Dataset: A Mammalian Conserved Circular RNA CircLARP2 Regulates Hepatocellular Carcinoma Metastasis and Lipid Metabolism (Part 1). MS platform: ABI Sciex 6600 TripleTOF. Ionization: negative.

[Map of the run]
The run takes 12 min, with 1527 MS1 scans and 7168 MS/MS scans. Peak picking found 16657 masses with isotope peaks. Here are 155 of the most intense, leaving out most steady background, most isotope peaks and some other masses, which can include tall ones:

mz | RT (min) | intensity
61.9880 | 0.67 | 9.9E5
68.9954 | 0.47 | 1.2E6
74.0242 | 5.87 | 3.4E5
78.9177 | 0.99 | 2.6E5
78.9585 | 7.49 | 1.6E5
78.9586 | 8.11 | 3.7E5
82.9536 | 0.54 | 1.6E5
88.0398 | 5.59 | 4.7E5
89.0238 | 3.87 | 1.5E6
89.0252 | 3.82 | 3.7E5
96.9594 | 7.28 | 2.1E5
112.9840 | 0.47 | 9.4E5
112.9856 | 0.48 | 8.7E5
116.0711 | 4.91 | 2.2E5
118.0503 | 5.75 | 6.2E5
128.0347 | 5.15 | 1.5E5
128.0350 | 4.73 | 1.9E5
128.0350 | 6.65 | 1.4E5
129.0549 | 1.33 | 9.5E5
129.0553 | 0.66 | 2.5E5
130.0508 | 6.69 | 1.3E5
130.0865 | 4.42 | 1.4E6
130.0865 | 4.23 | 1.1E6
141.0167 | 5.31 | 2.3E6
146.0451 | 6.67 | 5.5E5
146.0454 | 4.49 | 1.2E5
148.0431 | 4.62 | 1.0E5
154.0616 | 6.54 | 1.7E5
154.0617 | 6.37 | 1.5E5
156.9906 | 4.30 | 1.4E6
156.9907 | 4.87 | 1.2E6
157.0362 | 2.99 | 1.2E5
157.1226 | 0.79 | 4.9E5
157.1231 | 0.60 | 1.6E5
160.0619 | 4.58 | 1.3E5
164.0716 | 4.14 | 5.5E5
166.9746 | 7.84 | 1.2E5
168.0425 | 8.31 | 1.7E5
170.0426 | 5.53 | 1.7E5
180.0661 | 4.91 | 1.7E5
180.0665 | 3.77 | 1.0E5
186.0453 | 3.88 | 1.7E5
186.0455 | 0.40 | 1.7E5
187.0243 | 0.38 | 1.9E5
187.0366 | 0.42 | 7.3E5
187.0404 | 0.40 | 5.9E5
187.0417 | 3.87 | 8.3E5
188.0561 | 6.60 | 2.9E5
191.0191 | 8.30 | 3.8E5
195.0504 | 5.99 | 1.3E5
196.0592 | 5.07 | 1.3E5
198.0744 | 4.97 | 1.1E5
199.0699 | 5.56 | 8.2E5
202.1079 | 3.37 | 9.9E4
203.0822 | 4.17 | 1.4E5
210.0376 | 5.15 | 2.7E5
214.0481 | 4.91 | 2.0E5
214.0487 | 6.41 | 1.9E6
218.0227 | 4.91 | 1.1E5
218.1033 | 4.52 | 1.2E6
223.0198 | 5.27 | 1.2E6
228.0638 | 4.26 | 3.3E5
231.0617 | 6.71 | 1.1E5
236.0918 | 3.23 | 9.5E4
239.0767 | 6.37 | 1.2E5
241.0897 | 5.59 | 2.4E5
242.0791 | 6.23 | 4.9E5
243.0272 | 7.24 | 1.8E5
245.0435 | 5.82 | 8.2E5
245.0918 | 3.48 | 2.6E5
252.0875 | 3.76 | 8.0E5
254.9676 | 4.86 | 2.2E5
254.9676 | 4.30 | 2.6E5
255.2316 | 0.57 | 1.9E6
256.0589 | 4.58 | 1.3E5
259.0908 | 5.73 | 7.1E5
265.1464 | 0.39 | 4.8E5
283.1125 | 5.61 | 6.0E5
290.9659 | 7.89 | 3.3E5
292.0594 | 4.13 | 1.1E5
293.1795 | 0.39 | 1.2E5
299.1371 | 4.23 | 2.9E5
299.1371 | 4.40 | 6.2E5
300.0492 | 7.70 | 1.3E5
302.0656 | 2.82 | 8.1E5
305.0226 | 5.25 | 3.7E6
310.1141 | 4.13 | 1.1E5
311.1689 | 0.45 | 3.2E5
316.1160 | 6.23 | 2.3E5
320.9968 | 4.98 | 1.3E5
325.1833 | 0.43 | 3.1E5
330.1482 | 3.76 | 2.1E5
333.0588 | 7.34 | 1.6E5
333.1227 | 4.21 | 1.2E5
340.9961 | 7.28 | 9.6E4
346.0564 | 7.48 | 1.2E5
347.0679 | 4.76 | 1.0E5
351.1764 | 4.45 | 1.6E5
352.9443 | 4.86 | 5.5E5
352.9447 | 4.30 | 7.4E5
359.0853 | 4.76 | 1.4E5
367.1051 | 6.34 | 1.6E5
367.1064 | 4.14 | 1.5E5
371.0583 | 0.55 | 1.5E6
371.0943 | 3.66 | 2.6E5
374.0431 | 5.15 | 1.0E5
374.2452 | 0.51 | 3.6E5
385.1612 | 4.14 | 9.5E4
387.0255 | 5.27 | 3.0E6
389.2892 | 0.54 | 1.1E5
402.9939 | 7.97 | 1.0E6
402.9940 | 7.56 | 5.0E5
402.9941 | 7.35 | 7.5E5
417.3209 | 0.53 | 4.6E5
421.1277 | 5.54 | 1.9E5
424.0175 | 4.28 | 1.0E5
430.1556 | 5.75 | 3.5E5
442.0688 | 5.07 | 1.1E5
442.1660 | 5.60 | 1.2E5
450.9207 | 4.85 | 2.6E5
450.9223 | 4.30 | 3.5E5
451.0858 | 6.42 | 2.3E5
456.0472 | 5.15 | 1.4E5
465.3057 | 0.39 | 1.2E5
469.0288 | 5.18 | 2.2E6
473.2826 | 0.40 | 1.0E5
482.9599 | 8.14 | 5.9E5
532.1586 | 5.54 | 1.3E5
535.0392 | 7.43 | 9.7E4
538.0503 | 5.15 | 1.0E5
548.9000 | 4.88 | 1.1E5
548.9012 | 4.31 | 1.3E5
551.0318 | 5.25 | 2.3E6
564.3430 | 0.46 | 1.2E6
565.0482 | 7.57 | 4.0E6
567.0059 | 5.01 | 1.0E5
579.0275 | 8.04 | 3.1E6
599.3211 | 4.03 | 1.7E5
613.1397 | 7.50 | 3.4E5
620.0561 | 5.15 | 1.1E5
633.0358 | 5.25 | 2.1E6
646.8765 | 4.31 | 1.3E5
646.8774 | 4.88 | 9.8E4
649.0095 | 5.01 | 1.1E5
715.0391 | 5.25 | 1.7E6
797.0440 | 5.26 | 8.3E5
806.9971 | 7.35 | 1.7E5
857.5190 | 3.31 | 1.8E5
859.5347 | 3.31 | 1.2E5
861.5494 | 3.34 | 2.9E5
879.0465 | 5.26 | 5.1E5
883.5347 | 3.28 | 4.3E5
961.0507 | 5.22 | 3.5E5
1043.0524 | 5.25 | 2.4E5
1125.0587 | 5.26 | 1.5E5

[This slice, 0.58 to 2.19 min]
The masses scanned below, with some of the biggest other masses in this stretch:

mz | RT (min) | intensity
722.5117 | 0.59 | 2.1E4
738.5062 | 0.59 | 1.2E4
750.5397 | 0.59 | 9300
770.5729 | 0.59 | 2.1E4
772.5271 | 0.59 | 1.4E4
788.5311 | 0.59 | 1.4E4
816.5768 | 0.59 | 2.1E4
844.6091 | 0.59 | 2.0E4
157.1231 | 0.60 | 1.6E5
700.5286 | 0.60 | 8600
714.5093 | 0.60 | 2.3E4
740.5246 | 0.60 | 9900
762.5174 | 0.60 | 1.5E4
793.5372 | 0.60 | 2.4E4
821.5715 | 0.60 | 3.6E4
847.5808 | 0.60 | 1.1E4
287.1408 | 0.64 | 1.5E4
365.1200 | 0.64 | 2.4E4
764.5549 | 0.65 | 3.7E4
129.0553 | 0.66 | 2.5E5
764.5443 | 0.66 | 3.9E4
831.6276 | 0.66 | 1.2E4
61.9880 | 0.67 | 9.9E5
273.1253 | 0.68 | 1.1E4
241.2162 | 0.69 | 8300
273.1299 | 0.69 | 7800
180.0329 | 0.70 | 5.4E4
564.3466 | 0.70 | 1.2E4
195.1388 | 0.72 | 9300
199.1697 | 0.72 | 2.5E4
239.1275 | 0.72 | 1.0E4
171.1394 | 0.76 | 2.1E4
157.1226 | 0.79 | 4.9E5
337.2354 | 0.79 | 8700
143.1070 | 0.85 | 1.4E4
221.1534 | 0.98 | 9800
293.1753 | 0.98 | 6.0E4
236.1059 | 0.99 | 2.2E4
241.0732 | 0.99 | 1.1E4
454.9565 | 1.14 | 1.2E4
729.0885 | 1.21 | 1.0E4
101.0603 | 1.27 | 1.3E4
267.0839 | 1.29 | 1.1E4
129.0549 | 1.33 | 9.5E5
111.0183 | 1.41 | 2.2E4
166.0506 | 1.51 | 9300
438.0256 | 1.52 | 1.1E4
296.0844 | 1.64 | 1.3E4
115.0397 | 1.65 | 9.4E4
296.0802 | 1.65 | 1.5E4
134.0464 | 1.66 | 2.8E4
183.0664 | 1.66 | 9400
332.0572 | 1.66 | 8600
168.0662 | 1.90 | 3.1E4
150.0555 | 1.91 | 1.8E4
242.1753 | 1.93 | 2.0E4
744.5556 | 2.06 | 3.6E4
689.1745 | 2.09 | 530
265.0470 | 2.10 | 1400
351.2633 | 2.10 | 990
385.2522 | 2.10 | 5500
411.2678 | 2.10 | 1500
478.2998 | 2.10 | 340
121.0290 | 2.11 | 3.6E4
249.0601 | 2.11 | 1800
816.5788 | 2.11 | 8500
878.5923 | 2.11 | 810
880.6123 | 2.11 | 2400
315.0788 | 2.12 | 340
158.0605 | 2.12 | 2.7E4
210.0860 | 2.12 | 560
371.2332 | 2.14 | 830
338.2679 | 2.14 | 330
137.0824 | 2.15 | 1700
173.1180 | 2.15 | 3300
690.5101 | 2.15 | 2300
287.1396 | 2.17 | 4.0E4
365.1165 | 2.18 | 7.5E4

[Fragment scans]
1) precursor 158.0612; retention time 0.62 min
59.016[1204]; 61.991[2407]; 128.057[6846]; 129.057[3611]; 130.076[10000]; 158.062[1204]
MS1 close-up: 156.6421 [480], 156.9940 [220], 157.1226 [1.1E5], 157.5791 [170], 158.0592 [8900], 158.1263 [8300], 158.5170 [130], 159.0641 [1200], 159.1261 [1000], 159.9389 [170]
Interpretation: The ion is C10H8NO-. This scan alone may not settle the call. Much of the strong signal is not assigned to this ion. The spectrum may be mixed.

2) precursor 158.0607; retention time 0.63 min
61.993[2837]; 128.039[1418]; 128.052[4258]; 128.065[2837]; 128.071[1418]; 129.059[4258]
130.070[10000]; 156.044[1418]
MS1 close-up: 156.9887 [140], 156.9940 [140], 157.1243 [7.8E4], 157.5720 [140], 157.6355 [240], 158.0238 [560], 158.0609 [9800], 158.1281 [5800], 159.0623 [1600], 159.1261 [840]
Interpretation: C10H8NO-; most likely C10H9NO as [M-H]-. No structure assigned. Much of the strong signal is not assigned to this ion.

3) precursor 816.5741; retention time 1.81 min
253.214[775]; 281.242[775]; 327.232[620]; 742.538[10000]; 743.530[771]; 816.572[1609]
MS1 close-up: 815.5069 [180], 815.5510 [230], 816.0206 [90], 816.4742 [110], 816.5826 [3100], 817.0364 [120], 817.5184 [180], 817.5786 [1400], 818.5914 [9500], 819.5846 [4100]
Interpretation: Lipid PC 34:2 (C42H80NO8P, [M+CH3COO]-); chains and positions are not fixed. Estimated probability 0.92.
Assigned peaks: m/z 816.572 precursor; m/z 742.538 C41H77NO8P- loss of C3H6O2

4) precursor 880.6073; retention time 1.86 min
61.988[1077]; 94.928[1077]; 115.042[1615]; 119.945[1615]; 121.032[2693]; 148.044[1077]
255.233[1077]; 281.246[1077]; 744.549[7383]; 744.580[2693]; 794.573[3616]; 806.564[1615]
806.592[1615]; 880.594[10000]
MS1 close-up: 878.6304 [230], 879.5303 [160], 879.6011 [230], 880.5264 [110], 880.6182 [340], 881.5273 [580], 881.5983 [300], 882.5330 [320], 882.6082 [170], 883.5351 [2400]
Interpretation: Best ion formula, uncertain: C49H87NO10P-. Estimated probability 0.52. Class: Glycerophospholipids.
Assigned peaks: m/z 806.564 C46H81NO8P- loss of C3H6O2; m/z 281.246 C18H33O2-; m/z 255.233 C16H31O2-

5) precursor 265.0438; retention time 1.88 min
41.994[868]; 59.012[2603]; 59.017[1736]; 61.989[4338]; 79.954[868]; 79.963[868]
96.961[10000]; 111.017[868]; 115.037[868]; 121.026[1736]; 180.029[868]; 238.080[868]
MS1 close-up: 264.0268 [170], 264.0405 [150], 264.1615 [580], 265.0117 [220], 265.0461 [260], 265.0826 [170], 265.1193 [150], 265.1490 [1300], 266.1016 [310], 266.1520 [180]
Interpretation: Likely inorganic or metal-containing ion. This scan alone may not settle the call. Estimated probability 0.78. The spectrum may be mixed.

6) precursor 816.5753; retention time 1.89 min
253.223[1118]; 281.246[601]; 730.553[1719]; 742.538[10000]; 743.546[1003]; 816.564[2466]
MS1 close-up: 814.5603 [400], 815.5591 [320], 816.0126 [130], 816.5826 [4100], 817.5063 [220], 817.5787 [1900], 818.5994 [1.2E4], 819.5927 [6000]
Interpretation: The ion is C44H83NO10P-. Estimated probability 0.98. Class: Glycerophospholipids.
Assigned peaks: m/z 742.538 C41H77NO8P- loss of C3H6O2; m/z 281.246 C18H33O2-

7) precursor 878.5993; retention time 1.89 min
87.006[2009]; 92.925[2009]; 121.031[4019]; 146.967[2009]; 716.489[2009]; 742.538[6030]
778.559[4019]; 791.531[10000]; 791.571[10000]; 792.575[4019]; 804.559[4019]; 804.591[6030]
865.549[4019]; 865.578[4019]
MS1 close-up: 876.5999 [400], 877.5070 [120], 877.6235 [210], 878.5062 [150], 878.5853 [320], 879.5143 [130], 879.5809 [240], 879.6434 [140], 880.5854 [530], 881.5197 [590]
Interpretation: Best ion formula, uncertain: C49H85NO10P-. This scan alone may not settle the call.

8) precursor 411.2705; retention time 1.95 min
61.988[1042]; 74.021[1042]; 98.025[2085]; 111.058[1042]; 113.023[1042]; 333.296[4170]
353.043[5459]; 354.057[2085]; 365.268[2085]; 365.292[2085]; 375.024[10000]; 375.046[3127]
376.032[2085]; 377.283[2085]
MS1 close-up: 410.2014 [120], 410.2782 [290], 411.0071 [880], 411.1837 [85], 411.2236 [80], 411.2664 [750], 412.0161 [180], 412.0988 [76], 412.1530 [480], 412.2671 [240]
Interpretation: Precursor loses H2S to 377.283. Small ions: 98.025 C4H4NO2-. Formula: undetermined. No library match.

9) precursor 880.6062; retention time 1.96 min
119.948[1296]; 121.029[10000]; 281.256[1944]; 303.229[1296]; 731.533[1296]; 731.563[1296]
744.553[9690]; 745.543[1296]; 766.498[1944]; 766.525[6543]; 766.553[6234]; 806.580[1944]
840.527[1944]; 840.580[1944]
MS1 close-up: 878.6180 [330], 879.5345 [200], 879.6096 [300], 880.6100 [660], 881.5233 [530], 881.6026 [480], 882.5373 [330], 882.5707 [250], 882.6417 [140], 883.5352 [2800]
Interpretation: Best ion formula, uncertain: C49H87NO10P-. This scan alone may not settle the call. Estimated probability 0.80.
Assigned peaks: m/z 840.580 C46H83NO10P- loss of C3H4; m/z 766.498 C42H73NO9P- loss of C7H14O; m/z 121.029 C7H5O2-

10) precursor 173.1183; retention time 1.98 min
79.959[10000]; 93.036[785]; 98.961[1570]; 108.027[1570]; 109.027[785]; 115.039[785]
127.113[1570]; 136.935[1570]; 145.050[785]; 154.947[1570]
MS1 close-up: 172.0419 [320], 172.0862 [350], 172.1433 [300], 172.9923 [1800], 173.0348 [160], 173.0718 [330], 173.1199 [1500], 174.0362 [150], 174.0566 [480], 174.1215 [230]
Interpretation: Best ion formula, uncertain: C9H17O3-. This spectrum alone may not be enough to confirm it. Much of the strong signal is not assigned to this ion. The spectrum may be mixed.

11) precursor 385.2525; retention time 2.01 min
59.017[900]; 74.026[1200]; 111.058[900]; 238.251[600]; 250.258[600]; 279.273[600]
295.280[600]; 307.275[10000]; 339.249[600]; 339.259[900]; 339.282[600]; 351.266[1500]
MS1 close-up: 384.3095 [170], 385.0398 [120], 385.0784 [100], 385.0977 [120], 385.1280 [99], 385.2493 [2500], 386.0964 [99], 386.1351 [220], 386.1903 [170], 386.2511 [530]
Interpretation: The ion is C20H37N2O3S-. Estimated probability 0.93. Class: Carboxylic acids and derivatives. This scan alone may not settle the call.
Assigned peaks: m/z 351.266 C20H35N2O3- loss of H2S; m/z 339.249 C19H35N2OS- loss of CH2O2; m/z 307.275 C19H35N2O- loss of CH2O2S; m/z 74.026 C2H4NO2-

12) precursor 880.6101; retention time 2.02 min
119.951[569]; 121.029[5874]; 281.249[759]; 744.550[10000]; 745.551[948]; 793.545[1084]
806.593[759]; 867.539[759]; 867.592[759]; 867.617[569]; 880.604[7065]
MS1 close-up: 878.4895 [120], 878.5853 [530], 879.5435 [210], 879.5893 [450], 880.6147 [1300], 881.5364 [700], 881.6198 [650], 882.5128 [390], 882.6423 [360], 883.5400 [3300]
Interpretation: A weak lead: PC 40:5, C48H86NO8P, [M+HCOO]-. This scan alone may not settle the call. Estimated probability 0.69.
Assigned peaks: m/z 880.604 precursor; m/z 793.545 C45H78O9P- loss of C4H9NO; m/z 281.249 C18H33O2-; m/z 121.029 C7H5O2-

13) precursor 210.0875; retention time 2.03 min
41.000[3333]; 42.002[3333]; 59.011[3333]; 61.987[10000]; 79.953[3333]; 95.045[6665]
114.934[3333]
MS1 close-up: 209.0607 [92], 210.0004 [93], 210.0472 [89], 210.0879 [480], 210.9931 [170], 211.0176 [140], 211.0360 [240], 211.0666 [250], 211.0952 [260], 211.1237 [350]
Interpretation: The ion is C9H12N3O3-. This scan alone may not settle the call. Much of the strong signal is not assigned to this ion.

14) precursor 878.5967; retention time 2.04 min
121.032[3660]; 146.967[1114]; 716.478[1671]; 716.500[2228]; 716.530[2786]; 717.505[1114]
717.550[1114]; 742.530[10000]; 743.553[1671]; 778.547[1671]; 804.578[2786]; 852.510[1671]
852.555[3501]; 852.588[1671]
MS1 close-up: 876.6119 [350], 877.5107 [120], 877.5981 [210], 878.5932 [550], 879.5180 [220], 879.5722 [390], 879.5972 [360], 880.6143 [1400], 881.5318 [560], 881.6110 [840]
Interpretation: Best ion formula, uncertain: C49H85NO10P-. This scan alone may not settle the call.

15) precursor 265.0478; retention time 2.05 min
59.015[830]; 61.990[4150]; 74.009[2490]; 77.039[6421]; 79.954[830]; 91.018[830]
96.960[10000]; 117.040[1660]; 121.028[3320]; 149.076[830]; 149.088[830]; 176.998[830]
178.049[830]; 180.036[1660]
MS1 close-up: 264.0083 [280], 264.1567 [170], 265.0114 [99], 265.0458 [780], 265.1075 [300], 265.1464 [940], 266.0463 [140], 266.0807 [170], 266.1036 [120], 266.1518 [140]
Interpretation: Small ions: 77.039 C6H5-, 59.015 C2H3O2-. Formula: undetermined. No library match. The spectrum may be mixed.

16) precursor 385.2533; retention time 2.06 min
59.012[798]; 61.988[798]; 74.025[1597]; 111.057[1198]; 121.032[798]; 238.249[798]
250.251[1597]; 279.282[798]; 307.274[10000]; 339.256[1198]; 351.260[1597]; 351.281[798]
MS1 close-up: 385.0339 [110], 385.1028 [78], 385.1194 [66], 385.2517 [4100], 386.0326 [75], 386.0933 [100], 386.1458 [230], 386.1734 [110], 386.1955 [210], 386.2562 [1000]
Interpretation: The ion is C20H37N2O3S-. Estimated probability 0.94. Class: Carboxylic acids and derivatives.
Assigned peaks: m/z 307.274 C19H35N2O- loss of CH2O2S; m/z 279.282 C18H35N2- loss of C2H2O3S; m/z 121.032 C4H9O2S-; m/z 111.057 C5H7N2O-; m/z 74.025 C2H4NO2-

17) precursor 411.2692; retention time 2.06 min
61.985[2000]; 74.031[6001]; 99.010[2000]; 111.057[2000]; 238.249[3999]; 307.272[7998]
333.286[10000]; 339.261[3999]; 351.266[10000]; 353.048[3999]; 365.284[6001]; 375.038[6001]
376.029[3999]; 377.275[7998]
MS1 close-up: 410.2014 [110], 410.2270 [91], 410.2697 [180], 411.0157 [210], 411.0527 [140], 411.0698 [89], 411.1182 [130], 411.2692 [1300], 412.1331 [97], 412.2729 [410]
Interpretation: Best ion formula, uncertain: C20H42O6P-. What was isolated is the M+2 isotope of that ion.

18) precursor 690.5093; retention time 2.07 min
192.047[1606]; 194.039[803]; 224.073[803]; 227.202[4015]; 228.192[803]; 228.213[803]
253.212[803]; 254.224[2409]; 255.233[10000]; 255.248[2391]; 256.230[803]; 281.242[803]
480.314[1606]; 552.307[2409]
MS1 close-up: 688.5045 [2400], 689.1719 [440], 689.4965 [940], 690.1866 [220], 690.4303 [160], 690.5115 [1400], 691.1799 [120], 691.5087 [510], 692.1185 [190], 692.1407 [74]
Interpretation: C37H73NO8P-; most likely C37H74NO8P as [M-H]-. No structure assigned. Estimated probability 0.96. Class: Glycerophospholipids.
Assigned peaks: m/z 255.233 C16H31O2-; m/z 227.202 C14H27O2-

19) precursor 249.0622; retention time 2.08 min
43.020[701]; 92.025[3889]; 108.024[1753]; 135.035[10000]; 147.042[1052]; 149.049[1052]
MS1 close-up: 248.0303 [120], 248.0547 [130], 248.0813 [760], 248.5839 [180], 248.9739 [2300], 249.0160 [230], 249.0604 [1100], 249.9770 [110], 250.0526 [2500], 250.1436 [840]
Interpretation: Best ion formula, uncertain: C10H9N4O4-. This scan alone may not settle the call. The spectrum may be mixed.

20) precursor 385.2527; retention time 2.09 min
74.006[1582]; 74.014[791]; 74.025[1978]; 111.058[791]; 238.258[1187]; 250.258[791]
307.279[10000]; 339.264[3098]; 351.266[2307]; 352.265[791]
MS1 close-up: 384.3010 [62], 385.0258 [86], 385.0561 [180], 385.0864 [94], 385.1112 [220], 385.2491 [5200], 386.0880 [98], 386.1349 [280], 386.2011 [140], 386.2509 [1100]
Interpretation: The ion is C20H37N2O3S-. This scan alone may not settle the call. Much of the strong signal is not assigned to this ion.

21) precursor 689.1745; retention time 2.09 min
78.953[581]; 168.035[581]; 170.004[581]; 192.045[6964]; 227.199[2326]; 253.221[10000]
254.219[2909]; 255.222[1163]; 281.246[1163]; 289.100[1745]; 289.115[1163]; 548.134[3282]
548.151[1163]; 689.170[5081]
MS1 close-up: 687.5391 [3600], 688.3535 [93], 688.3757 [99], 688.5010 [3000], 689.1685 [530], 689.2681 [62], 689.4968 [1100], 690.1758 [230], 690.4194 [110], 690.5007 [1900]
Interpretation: Best ion formula, uncertain: C32H34N4NaO8S2-. Another ion of the same compound would help confirm this. Estimated probability 0.78. The spectrum may be mixed.

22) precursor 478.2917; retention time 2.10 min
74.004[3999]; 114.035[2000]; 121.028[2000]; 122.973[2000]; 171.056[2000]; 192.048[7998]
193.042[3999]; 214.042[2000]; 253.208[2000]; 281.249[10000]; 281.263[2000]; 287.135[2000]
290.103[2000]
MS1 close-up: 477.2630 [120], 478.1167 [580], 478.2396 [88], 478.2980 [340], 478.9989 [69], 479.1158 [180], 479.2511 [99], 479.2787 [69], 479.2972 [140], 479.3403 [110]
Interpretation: A weak lead: LPE 18:1, C23H46NO7P, [M-H]-. This scan alone may not settle the call. Estimated probability 0.66.
Assigned peaks: m/z 281.249 C18H33O2- loss of C5H12NO5P; m/z 121.028 C7H5O2-

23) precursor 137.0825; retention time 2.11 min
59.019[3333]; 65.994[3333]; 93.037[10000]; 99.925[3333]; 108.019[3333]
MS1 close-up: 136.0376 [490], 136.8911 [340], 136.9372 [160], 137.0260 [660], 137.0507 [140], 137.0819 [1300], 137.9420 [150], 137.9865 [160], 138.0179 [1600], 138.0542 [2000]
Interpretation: Best ion formula, uncertain: C5H13O4-. Much of the strong signal is not assigned to this ion. The spectrum may be mixed.

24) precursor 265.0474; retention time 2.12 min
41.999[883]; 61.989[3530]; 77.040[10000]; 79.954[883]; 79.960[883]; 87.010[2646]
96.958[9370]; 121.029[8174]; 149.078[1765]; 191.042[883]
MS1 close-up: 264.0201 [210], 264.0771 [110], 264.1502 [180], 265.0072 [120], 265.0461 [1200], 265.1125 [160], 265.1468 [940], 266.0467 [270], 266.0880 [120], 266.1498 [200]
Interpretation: Small ions: 87.010 C3H3O3-, 77.040 C6H5-. Formula: undetermined. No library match. The spectrum may be mixed.

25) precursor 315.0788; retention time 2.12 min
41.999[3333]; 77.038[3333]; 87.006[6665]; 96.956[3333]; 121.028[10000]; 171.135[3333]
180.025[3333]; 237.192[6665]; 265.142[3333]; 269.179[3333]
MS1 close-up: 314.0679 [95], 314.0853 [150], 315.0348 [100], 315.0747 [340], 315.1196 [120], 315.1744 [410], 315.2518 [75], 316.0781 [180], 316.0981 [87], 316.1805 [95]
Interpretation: Best ion formula, uncertain: C16H15N2O3S-. Another ion of the same compound would help confirm this. Much of the strong signal is not assigned to this ion.

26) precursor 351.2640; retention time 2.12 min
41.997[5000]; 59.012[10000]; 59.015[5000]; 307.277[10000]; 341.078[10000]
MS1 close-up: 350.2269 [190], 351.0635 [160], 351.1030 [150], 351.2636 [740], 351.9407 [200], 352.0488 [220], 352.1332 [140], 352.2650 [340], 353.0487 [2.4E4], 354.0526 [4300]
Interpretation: Appears at about the same time as scan 11, which has this ion among its fragments, so it may be a piece broken off in the ion source. From this scan alone: Best ion formula, uncertain: C20H35N2O3-. Possibly formed in the source. Estimated probability 0.89.
Assigned peaks: m/z 307.277 C19H35N2O- loss of CO2; m/z 59.015 C2H3O2-; m/z 41.997 CNO-

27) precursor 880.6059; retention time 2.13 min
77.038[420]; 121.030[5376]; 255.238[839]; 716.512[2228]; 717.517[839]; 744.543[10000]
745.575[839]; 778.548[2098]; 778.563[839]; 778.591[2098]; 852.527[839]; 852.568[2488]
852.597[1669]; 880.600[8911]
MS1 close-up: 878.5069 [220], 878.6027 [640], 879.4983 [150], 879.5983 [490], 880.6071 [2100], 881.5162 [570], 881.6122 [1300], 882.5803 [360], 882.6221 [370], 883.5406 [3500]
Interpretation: Best ion formula, uncertain: C49H87NO10P-. This scan alone may not settle the call.

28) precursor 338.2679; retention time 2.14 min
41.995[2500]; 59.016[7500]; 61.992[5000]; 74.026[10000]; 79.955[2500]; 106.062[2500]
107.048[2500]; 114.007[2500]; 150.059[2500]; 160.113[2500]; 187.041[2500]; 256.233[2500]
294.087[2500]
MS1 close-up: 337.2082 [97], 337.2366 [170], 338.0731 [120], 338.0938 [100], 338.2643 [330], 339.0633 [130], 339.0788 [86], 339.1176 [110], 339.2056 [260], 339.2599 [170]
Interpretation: Best ion formula, uncertain: C20H36NO3-. This scan alone may not settle the call. Much of the strong signal is not assigned to this ion.

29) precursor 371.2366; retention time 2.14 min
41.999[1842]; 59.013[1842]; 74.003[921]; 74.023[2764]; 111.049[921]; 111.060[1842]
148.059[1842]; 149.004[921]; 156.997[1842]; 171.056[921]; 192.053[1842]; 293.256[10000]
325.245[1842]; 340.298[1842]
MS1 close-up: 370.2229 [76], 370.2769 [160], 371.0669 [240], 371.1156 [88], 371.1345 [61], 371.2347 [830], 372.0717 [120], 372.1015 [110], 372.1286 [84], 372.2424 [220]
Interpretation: Small ions: 74.023 C2H4NO2-, 59.013 C2H3O2-. Formula: undetermined. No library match.

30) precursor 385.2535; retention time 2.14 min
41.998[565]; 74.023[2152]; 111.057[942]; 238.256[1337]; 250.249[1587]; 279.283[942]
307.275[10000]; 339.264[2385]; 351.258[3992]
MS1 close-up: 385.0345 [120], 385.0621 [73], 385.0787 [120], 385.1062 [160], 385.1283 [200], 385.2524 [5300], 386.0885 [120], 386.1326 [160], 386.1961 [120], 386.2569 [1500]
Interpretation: The ion is C20H37N2O3S-. Estimated probability 0.93. Class: Carboxylic acids and derivatives. This scan alone may not settle the call.
Assigned peaks: m/z 339.264 C19H35N2O3- loss of CH2S; m/z 307.275 C19H35N2O- loss of CH2O2S; m/z 279.283 C18H35N2- loss of C2H2O3S; m/z 238.256 C16H32N- loss of C4H5NO3S; m/z 111.057 C5H7N2O-; m/z 74.023 C2H4NO2-; m/z 41.998 CNO-

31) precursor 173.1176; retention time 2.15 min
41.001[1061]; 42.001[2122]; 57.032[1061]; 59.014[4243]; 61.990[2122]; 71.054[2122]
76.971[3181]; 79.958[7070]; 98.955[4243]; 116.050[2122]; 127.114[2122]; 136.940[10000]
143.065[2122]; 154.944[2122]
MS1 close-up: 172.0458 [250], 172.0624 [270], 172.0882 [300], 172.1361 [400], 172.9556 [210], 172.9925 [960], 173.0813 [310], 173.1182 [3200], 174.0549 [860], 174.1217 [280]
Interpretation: Best ion formula, uncertain: C9H17O3-. This spectrum alone may not be enough to confirm it. Much of the strong signal is not assigned to this ion.

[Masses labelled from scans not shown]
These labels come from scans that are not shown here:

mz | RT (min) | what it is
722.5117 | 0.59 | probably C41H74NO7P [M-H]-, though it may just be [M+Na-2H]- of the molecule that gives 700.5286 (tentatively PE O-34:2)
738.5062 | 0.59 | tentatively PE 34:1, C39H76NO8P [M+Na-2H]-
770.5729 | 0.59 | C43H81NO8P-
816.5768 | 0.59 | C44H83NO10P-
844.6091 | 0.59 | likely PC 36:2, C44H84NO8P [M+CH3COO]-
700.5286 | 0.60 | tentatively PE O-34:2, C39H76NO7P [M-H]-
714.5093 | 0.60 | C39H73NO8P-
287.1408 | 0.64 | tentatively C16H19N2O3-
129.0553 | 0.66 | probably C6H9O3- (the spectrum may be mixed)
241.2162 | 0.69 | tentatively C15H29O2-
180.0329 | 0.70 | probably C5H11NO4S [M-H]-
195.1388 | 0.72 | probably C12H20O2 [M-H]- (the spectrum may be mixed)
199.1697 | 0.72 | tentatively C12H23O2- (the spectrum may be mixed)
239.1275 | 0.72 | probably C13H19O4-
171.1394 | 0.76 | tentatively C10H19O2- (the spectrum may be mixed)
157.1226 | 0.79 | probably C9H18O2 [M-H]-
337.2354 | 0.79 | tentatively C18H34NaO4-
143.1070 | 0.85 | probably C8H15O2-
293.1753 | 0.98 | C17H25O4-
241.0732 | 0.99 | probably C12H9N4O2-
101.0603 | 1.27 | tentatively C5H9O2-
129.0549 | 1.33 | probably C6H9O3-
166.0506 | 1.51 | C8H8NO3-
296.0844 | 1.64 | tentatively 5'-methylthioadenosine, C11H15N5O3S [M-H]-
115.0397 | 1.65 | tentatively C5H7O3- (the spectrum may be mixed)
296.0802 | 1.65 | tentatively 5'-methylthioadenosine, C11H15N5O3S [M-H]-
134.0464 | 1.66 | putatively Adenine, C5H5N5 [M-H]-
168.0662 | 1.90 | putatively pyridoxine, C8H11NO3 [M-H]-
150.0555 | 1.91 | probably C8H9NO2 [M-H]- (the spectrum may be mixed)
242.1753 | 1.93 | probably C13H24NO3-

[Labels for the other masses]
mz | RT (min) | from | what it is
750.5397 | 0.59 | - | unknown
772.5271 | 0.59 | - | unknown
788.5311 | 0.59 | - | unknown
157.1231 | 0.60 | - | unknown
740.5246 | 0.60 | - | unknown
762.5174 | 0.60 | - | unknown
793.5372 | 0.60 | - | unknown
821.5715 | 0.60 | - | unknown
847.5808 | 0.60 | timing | probably [M+NO3]- of the molecule that gives 844.6091 (likely PC 36:2)
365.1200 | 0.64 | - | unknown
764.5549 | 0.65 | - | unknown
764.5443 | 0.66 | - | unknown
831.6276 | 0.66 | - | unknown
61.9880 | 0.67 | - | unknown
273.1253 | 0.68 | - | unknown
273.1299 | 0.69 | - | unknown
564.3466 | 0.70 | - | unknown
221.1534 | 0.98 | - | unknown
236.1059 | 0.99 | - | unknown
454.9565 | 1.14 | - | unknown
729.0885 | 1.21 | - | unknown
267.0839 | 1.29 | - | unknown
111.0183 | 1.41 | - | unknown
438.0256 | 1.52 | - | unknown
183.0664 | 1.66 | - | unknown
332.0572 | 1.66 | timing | probably [M+Cl]- of the molecule that gives 296.0802 (tentatively 5'-methylthioadenosine)
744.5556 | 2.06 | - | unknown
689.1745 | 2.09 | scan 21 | tentatively C32H34N4NaO8S2- (the spectrum may be mixed)
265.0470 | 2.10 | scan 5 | probably an inorganic or metal-containing ion
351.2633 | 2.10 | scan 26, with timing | C20H35N2O3-, probably an in-source fragment of the molecule that gives 385.2522 (C20H37N2O3S-)
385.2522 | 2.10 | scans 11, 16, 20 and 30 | probably C20H37N2O3S-
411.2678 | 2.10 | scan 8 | unknown
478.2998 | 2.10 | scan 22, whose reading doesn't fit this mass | unknown
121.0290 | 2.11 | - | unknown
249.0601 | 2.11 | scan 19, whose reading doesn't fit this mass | unknown
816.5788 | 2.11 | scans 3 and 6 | PC 34:2, C42H80NO8P [M+CH3COO]-
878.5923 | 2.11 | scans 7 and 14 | tentatively C49H85NO10P-
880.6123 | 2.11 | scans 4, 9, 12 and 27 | tentatively PC 40:5, C48H86NO8P [M+HCOO]-
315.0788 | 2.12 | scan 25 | tentatively C16H15N2O3S- (the spectrum may be mixed)
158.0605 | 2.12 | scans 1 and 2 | probably C10H9NO [M-H]- (the spectrum may be mixed)
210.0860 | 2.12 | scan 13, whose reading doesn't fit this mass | unknown
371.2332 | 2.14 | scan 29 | unknown
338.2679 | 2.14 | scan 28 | tentatively C20H36NO3- (the spectrum may be mixed)
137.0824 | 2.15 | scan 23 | tentatively C5H13O4- (the spectrum may be mixed)
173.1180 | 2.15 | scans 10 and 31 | tentatively C9H17O3- (the spectrum may be mixed)
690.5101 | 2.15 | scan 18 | probably C37H74NO8P [M-H]-
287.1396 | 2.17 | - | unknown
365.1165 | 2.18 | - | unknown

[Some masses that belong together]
- At 0.59 min, 2 masses probably come from one molecule, likely PC 36:2 (C44H84NO8P): 844.6091 [M+CH3COO]- and 847.5808 [M+NO3]-.
- At 1.65 min, 2 masses probably come from one molecule, tentatively 5'-methylthioadenosine (C11H15N5O3S): 296.0802 [M-H]- and 332.0572 [M+Cl]-.